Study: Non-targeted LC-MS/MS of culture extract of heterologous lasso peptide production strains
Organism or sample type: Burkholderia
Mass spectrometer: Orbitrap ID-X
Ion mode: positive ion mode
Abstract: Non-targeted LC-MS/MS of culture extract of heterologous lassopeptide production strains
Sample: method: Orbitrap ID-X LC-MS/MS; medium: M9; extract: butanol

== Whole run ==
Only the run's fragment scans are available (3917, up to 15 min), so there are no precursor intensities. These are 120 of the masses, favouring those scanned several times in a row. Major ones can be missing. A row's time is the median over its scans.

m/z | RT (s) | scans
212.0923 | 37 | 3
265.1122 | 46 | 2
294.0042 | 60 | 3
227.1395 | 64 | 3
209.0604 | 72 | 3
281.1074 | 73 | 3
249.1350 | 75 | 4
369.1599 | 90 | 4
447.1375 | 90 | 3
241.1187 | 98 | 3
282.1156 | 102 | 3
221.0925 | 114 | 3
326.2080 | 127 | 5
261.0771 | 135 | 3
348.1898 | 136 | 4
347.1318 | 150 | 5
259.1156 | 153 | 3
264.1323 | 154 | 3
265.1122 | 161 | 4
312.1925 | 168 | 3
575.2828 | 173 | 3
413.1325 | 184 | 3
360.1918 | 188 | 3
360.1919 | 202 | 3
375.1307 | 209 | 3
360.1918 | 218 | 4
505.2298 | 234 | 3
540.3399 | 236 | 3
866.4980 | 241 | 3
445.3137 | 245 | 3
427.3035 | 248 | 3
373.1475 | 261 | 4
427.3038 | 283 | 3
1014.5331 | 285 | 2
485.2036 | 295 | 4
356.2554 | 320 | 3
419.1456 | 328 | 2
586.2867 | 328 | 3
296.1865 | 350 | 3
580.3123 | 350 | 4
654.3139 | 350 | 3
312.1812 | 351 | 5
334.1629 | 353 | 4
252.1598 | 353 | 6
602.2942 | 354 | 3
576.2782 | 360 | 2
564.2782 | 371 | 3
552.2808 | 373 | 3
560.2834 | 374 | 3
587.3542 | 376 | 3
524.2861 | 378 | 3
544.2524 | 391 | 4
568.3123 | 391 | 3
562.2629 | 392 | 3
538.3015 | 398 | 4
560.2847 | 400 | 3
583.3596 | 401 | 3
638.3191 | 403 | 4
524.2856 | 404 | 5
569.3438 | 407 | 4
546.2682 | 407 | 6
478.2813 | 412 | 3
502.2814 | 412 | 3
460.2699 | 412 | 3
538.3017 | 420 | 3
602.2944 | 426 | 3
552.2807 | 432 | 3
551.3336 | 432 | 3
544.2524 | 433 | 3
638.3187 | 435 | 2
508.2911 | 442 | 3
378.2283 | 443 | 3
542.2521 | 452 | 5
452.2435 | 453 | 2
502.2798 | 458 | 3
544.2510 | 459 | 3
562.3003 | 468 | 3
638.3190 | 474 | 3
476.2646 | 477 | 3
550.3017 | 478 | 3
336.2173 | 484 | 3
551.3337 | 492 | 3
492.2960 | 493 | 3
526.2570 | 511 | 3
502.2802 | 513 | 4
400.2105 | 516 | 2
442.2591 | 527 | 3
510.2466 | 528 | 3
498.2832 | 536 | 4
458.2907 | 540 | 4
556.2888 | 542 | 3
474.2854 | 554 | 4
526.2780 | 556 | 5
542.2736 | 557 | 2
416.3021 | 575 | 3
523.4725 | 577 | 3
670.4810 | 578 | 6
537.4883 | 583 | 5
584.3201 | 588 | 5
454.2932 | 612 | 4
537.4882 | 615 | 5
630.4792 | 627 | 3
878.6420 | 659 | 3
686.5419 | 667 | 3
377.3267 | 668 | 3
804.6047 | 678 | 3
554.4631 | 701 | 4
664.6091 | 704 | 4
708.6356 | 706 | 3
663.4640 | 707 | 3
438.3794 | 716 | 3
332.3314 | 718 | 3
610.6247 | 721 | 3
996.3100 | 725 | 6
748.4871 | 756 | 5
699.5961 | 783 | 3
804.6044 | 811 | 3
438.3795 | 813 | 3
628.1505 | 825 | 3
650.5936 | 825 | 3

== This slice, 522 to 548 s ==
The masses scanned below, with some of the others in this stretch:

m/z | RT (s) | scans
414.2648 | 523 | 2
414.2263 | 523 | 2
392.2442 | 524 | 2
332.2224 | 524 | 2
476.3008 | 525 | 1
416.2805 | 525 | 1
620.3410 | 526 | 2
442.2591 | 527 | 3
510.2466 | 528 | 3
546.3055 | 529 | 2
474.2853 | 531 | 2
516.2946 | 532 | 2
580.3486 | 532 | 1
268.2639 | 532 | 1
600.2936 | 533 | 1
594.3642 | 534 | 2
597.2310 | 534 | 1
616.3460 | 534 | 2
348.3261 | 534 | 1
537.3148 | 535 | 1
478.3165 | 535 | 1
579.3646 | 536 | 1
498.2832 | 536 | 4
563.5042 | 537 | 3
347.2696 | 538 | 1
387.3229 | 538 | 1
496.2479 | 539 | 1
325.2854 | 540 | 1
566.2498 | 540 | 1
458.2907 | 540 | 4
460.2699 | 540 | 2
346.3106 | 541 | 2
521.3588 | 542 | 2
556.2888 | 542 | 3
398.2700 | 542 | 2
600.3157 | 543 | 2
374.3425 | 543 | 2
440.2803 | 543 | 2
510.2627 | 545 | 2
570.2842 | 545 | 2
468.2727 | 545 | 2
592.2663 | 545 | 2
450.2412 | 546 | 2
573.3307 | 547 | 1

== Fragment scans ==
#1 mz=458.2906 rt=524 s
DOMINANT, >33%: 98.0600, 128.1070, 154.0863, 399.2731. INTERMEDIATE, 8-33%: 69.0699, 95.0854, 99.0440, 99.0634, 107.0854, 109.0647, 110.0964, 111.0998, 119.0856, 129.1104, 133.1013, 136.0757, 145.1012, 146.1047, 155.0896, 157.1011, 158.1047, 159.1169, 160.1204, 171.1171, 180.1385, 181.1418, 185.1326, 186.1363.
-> Ion formula C27H40NO5+; adduct and structure open. (p = 1.00).
Peak formulas, by exact mass: 69.0699: C5H9+; 95.0854: C7H11+; 98.0600: C5H8NO+; 99.0440: C5H7O2+; 107.0854: C8H11+; 109.0647: C7H9O+; 110.0964: C7H12N+; 119.0856: C9H11+; 128.1070: C7H14NO+; 133.1013: C10H13+; 136.0757: C8H10NO+; 145.1012: C11H13+; 154.0863: C8H12NO2+; 157.1011: C12H13+; 159.1169: C12H15+; 171.1171: C13H15+; 180.1385: C11H18NO+; 185.1326: C14H17+

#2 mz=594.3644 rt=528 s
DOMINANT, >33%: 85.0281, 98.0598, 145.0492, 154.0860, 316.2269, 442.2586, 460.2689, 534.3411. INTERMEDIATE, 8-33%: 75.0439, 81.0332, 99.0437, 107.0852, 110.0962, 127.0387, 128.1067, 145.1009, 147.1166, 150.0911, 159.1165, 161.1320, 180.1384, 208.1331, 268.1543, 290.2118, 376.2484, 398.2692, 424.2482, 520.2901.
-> Ion formula C32H52NO9+; adduct and structure open. (p = 0.97).
Peak formulas, by exact mass: 75.0439: C3H7O2+; 81.0332: C5H5O+; 85.0281: C4H5O2+; 98.0598: C5H8NO+; 99.0437: C5H7O2+; 107.0852: C8H11+; 110.0962: C7H12N+; 127.0387: C6H7O3+; 128.1067: C7H14NO+; 145.0492: C6H9O4+; 145.1009: C11H13+; 147.1166: C11H15+; 150.0911: C9H12NO+; 154.0860: C8H12NO2+; 159.1165: C12H15+; 161.1320: C12H17+; 180.1384: C11H18NO+; 208.1331: C12H18NO2+; 268.1543: C14H22NO4+; 290.2118: C18H28NO2+; 316.2269: C20H30NO2+; 376.2484: C22H34NO4+; 398.2692: C25H36NO3+; 460.2689: C26H38NO6+; 520.2901: C28H42NO8+ (C4H10O lost); 534.3411: C30H48NO7+ (C2H4O2 lost)

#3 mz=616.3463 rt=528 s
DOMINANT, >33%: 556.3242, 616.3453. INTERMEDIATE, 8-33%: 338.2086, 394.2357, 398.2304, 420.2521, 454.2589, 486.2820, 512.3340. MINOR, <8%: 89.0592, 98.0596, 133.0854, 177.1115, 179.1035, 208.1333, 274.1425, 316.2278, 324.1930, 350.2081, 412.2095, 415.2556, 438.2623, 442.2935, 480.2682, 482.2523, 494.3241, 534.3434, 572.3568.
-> Ion formula C32H51NNaO9+; adduct and structure open. Another ion of the same compound would help confirm this. (p = 0.95).
Peak formulas, by exact mass: 98.0596: C5H8NO+; 179.1035: C9H16NaO2+; 208.1333: C12H18NO2+; 316.2278: C20H30NO2+; 324.1930: C19H27NNaO2+; 338.2086: C20H29NNaO2+; 350.2081: C21H29NNaO2+; 394.2357: C23H33NNaO3+; 398.2304: C22H33NNaO4+; 412.2095: C22H31NNaO5+; 420.2521: C25H35NNaO3+; 438.2623: C25H37NNaO4+; 482.2523: C26H37NNaO6+; 486.2820: C26H41NNaO6+; 512.3340: C29H47NNaO5+; 534.3434: C30H48NO7+ (C2H3NaO2 lost); 556.3242: C30H47NNaO7+ (C2H4O2 lost); 572.3568: C31H51NNaO7+ (CO2 lost); 616.3453: precursor

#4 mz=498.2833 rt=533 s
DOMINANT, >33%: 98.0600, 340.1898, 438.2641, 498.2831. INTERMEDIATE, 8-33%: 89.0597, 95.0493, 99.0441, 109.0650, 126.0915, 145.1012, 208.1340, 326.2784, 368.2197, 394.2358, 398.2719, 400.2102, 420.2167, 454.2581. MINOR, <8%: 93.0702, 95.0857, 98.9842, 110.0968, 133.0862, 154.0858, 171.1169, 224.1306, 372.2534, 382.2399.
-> Ion C27H41NNaO6+, likely [M+Na]+ of C27H41NO6; structure open. (p = 0.79).
Possible structures for C27H41NO6 [M+Na]+ (probability): CC(=O)OC(C)C=CC(=O)NC1CC(C)C(CC=C(C)C=CC2CC3(CCO2)OC3C)OC1C (31%); CC(=O)OC(C)C=CC(=O)NC1CC(C)C(CC=CC=CC2CC3(CC(C)O2)OC3C)OC1C (8%); not listed (61%)
Peak formulas, by exact mass: 93.0702: C7H9+; 95.0493: C6H7O+; 95.0857: C7H11+; 98.0600: C5H8NO+; 99.0441: C5H7O2+; 109.0650: C7H9O+; 110.0968: C7H12N+; 126.0915: C7H12NO+; 145.1012: C11H13+; 154.0858: C8H12NO2+; 171.1169: C13H15+; 208.1340: C12H18NO2+; 340.1898: C21H26NO3+; 368.2197: C21H31NNaO3+; 372.2534: C23H34NO3+; 438.2641: C27H36NO4+; 498.2831: precursor

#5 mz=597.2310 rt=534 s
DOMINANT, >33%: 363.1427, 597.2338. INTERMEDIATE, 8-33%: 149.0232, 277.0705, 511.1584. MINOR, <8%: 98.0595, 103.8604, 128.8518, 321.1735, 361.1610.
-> Candidate ion formulas, none certain: C27H37N2O13+, score 0.15.

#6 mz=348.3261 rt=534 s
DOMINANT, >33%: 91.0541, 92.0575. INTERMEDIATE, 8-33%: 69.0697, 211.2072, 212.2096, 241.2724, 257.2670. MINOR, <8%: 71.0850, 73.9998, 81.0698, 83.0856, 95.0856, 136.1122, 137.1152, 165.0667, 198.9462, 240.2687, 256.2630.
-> Ion formula C23H42NO+; adduct and structure open. (p = 0.97). Class: Benzene and substituted derivatives. A better scan would help confirm this.
Possible structures for C23H42NO [M]+ (probability): CCCCCCCCCCCCCC(O)[N+](C)(C)Cc1ccccc1 (in silico) (4%); benzyl-(1-hydroxytetradecan-2-yl)-dimethylazanium, CCCCCCCCCCCCC(CO)[N+](C)(C)Cc1ccccc1 (3%); CCCCCCCCCCC(O)CCC[N+](C)(C)Cc1ccccc1 (in silico) (3%); CCCCCCCCCCCCC(O)C[N+](C)(C)Cc1ccccc1 (in silico) (3%); not listed (87%)
Peak formulas, by exact mass: 69.0697: C5H9+; 81.0698: C6H9+; 83.0856: C6H11+; 91.0541: C7H7+; 95.0856: C7H11+; 136.1122: C9H14N+; 240.2687: C16H34N+; 256.2630: C16H34NO+ (C7H8 lost)

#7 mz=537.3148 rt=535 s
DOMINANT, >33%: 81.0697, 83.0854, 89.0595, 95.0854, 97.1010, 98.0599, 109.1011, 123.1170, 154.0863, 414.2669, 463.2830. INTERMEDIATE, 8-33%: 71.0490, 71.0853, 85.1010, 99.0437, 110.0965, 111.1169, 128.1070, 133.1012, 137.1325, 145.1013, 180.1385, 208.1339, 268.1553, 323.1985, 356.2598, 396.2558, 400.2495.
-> By mass alone: 154.0863 C8H12NO2+, 145.1013 C11H13+, 137.1325 C10H17+, 133.1012 C10H13+, 128.1070 C7H14NO+, 123.1170 C9H15+, 111.1169 C8H15+, 110.0965 C7H12N+, 109.1011 C8H13+, 98.0599 C5H8NO+, 97.1010 C7H13+, 95.0854 C7H11+, 89.0595 C4H9O2+, 85.1010 C6H13+, 83.0854 C6H11+, 81.0697 C6H9+, 71.0853 C5H11+, 71.0490 C4H7O+.

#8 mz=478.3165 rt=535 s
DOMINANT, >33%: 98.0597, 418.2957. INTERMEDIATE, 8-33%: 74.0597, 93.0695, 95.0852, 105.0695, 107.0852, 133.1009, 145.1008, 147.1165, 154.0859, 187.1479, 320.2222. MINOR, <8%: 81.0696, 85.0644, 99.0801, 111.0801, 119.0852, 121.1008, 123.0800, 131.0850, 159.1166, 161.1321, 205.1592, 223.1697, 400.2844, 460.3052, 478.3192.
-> Ion formula C27H44NO6+; adduct and structure open. (p = 1.00).
Peak formulas, by exact mass: 74.0597: C3H8NO+; 81.0696: C6H9+; 93.0695: C7H9+; 95.0852: C7H11+; 98.0597: C5H8NO+; 99.0801: C6H11O+; 105.0695: C8H9+; 107.0852: C8H11+; 111.0801: C7H11O+; 119.0852: C9H11+; 121.1008: C9H13+; 131.0850: C10H11+; 133.1009: C10H13+; 145.1008: C11H13+; 147.1165: C11H15+; 154.0859: C8H12NO2+; 159.1166: C12H15+; 161.1321: C12H17+; 187.1479: C14H19+; 205.1592: C14H21O+; 320.2222: C19H30NO3+; 400.2844: C25H38NO3+ (C2H6O3 lost); 418.2957: C25H40NO4+ (C2H4O2 lost); 478.3192: precursor

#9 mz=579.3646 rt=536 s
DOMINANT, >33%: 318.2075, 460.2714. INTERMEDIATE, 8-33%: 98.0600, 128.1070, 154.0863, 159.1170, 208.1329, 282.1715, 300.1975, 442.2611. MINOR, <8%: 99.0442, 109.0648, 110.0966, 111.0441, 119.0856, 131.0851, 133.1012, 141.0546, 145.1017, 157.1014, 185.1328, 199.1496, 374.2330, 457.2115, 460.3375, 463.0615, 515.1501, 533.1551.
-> Ion formula probably C31H51N2O8+. (p = 0.54).
Peak formulas, by exact mass: 98.0600: C5H8NO+; 99.0442: C5H7O2+; 109.0648: C7H9O+; 110.0966: C7H12N+; 119.0856: C9H11+; 128.1070: C7H14NO+; 131.0851: C10H11+; 133.1012: C10H13+; 141.0546: C7H9O3+; 145.1017: C11H13+; 154.0863: C8H12NO2+; 157.1014: C12H13+; 159.1170: C12H15+; 185.1328: C14H17+; 208.1329: C12H18NO2+; 282.1715: C18H22N2O+•; 318.2075: C19H28NO3+; 374.2330: C22H32NO4+; 460.2714: C29H36N2O3+•

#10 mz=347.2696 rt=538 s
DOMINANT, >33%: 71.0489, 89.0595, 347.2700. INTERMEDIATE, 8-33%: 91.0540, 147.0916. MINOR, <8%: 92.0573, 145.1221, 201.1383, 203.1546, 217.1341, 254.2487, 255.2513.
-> Best formula C21H34N2O2 as [M+H]+; not identified further.
Peak formulas, by exact mass: 71.0489: C4H7O+; 91.0540: C7H7+; 147.0916: C9H11N2+; 347.2700: precursor

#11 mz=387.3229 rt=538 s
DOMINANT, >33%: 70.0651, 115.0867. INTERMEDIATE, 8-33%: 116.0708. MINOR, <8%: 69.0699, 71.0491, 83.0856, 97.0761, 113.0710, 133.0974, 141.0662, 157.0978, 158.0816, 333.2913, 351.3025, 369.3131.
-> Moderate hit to 3-hydroxyhexadecanoyl ornithine, O=C(CC(O)CCCCCCCCCCCCC)NC(CCCN)C(=O)O; C21H42N2O4 as [M+H]+. The formula is firmer than the structure. Chain isomers are possible.
Peak formulas, by exact mass: 69.0699: C5H9+; 70.0651: C4H8N+; 83.0856: C6H11+; 113.0710: C5H9N2O+; 115.0867: C5H11N2O+; 116.0708: C5H10NO2+; 133.0974: C5H13N2O2+

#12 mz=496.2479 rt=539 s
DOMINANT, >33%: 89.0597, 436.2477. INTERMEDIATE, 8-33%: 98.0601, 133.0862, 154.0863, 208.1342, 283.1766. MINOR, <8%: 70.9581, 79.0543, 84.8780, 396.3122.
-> By mass alone: 154.0863 C8H12NO2+, 133.0862 C6H13O3+, 98.0601 C5H8NO+, 89.0597 C4H9O2+, 79.0543 C6H7+.

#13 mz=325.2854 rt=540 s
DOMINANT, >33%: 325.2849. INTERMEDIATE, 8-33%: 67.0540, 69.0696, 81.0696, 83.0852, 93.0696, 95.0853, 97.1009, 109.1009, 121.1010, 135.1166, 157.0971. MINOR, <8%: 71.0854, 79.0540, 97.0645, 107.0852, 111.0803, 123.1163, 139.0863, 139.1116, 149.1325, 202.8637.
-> Ion formula C19H37N2O2+; adduct and structure open. (p = 0.94).
Peak formulas, by exact mass: 67.0540: C5H7+; 69.0696: C5H9+; 71.0854: C5H11+; 79.0540: C6H7+; 81.0696: C6H9+; 83.0852: C6H11+; 93.0696: C7H9+; 95.0853: C7H11+; 97.0645: C6H9O+; 97.1009: C7H13+; 107.0852: C8H11+; 109.1009: C8H13+; 111.0803: C7H11O+; 121.1010: C9H13+; 123.1163: C9H15+; 135.1166: C10H15+; 139.0863: C7H11N2O+; 139.1116: C9H15O+; 149.1325: C11H17+; 157.0971: C7H13N2O2+; 325.2849: precursor

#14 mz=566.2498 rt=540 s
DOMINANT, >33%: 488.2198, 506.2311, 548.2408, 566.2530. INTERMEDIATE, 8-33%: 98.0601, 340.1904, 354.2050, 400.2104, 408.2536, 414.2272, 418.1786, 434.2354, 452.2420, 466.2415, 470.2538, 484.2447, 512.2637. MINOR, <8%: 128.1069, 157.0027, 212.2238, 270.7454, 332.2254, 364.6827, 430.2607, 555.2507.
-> Candidate ion formulas, none certain: C30H36N3O8+, score 0.41. By mass alone: 128.1069 C7H14NO+, 98.0601 C5H8NO+.

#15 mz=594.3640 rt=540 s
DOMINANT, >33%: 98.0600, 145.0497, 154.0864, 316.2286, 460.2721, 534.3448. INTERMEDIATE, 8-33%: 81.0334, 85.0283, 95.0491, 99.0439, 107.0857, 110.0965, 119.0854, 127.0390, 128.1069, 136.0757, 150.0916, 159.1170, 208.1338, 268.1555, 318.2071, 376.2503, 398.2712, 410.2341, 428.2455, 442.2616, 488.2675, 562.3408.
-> Ion formula C32H52NO9+; adduct and structure open. (p = 0.97).
Peak formulas, by exact mass: 81.0334: C5H5O+; 85.0283: C4H5O2+; 95.0491: C6H7O+; 98.0600: C5H8NO+; 99.0439: C5H7O2+; 107.0857: C8H11+; 110.0965: C7H12N+; 119.0854: C9H11+; 127.0390: C6H7O3+; 128.1069: C7H14NO+; 136.0757: C8H10NO+; 145.0497: C6H9O4+; 150.0916: C9H12NO+; 154.0864: C8H12NO2+; 159.1170: C12H15+; 208.1338: C12H18NO2+; 268.1555: C14H22NO4+; 318.2071: C19H28NO3+; 534.3448: C30H48NO7+ (C2H4O2 lost)

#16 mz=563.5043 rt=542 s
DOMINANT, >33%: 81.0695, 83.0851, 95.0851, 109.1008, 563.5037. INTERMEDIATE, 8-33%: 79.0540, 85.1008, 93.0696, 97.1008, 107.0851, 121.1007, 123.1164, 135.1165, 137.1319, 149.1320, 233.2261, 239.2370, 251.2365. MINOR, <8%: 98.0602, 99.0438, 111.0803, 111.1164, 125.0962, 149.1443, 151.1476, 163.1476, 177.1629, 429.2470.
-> Ion formula probably C36H67O4+. (p = 0.82). Class: Glycerolipids.
Peak formulas, by exact mass: 79.0540: C6H7+; 81.0695: C6H9+; 83.0851: C6H11+; 85.1008: C6H13+; 93.0696: C7H9+; 95.0851: C7H11+; 97.1008: C7H13+; 107.0851: C8H11+; 109.1008: C8H13+; 111.0803: C7H11O+; 111.1164: C8H15+; 121.1007: C9H13+; 123.1164: C9H15+; 135.1165: C10H15+; 137.1319: C10H17+; 149.1320: C11H17+; 151.1476: C11H19+; 163.1476: C12H19+; 177.1629: C13H21+; 233.2261: C17H29+; 239.2370: C16H31O+; 251.2365: C17H31O+; 563.5037: precursor

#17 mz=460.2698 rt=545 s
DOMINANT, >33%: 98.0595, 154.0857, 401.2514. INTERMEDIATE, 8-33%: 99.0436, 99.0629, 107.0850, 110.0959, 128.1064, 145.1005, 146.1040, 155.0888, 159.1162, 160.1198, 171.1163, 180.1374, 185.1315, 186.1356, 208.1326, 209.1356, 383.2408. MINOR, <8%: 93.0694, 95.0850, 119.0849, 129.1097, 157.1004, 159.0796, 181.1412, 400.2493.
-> Ion C26H38NO6+, likely [M+H]+ of C26H37NO6; structure open. (p = 0.82).
Possible structures (probability): Spliceostatin E, CC(=O)OC(C)C=CC(=O)NC1CC(C)C(CC=C(C)C=CC2CC(C)=CC(=O)O2)OC1C as [M+H]+ (5%); CC(=O)OC(C)C=CC(=O)NC1CC(C)C(CC=C(C)C=CC2OCCC3(CO3)C2O)OC1C as [M+H-H2O]+ (5%); not listed (90%)
Peak formulas, by exact mass: 93.0694: C7H9+; 95.0850: C7H11+; 98.0595: C5H8NO+; 99.0436: C5H7O2+; 107.0850: C8H11+; 110.0959: C7H12N+; 119.0849: C9H11+; 128.1064: C7H14NO+; 145.1005: C11H13+; 154.0857: C8H12NO2+; 157.1004: C12H13+; 159.0796: C11H11O+; 159.1162: C12H15+; 171.1163: C13H15+; 180.1374: C11H18NO+; 185.1315: C14H17+; 208.1326: C12H18NO2+; 400.2493: C24H34NO4+ (C2H4O2 lost)

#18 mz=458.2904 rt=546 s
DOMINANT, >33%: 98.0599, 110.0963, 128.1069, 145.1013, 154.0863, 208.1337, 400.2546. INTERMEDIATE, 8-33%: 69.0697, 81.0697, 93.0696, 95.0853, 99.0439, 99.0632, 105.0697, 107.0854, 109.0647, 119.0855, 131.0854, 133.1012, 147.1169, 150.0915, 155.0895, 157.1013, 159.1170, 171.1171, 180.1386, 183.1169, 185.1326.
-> Ion formula C27H40NO5+; adduct and structure open. (p = 1.00).
Peak formulas, by exact mass: 69.0697: C5H9+; 81.0697: C6H9+; 93.0696: C7H9+; 95.0853: C7H11+; 98.0599: C5H8NO+; 99.0439: C5H7O2+; 105.0697: C8H9+; 107.0854: C8H11+; 109.0647: C7H9O+; 110.0963: C7H12N+; 119.0855: C9H11+; 128.1069: C7H14NO+; 131.0854: C10H11+; 133.1012: C10H13+; 145.1013: C11H13+; 147.1169: C11H15+; 150.0915: C9H12NO+; 154.0863: C8H12NO2+; 157.1013: C12H13+; 159.1170: C12H15+; 171.1171: C13H15+; 180.1386: C11H18NO+; 183.1169: C14H15+; 185.1326: C14H17+; 208.1337: C12H18NO2+

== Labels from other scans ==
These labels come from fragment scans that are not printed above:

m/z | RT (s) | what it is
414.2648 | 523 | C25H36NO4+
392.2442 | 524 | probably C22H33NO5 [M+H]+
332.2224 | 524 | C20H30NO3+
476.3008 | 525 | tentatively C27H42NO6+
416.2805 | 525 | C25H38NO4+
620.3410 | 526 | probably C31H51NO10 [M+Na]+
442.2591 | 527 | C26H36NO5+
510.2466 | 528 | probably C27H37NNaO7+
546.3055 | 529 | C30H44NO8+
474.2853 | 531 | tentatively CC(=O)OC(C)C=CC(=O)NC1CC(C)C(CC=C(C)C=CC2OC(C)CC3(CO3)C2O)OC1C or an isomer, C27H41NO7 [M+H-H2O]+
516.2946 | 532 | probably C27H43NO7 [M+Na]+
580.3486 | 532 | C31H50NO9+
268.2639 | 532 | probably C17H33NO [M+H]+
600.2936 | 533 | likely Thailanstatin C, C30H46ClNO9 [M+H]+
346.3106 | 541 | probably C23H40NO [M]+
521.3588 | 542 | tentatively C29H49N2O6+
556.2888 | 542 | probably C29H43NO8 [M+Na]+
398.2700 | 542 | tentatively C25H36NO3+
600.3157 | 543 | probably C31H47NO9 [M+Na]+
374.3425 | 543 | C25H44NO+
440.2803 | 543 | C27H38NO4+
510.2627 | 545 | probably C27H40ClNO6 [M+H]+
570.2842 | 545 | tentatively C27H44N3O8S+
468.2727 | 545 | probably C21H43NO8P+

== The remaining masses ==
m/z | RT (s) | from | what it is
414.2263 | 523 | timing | probably [M+Na]+ of the molecule that gives 392.2442 (C22H33NO5)
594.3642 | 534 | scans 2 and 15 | C32H52NO9+
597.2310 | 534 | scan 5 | unassigned
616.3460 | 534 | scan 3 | probably C32H51NNaO9+
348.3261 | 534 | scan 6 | probably C23H42NO+
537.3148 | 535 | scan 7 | unassigned
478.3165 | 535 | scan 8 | C27H44NO6+
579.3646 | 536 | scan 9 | tentatively C31H51N2O8+
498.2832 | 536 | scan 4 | probably C27H41NO6 [M+Na]+
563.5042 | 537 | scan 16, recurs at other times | tentatively C36H67O4+ (perhaps background, or a peak's tail)
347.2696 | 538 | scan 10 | probably C21H34N2O2 [M+H]+
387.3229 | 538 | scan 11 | tentatively 3-hydroxyhexadecanoyl ornithine or an isomer, C21H42N2O4 [M+H]+
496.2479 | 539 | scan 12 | unassigned
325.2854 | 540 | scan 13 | C19H37N2O2+
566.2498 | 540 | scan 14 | unassigned
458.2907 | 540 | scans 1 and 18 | C27H40NO5+
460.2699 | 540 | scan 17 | probably C26H37NO6 [M+H]+
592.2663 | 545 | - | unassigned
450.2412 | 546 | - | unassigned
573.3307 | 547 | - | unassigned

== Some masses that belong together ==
- At 524 s, 2 masses probably come from one molecule, C22H33NO5: 392.2442 [M+H]+ and 414.2263 [M+Na]+.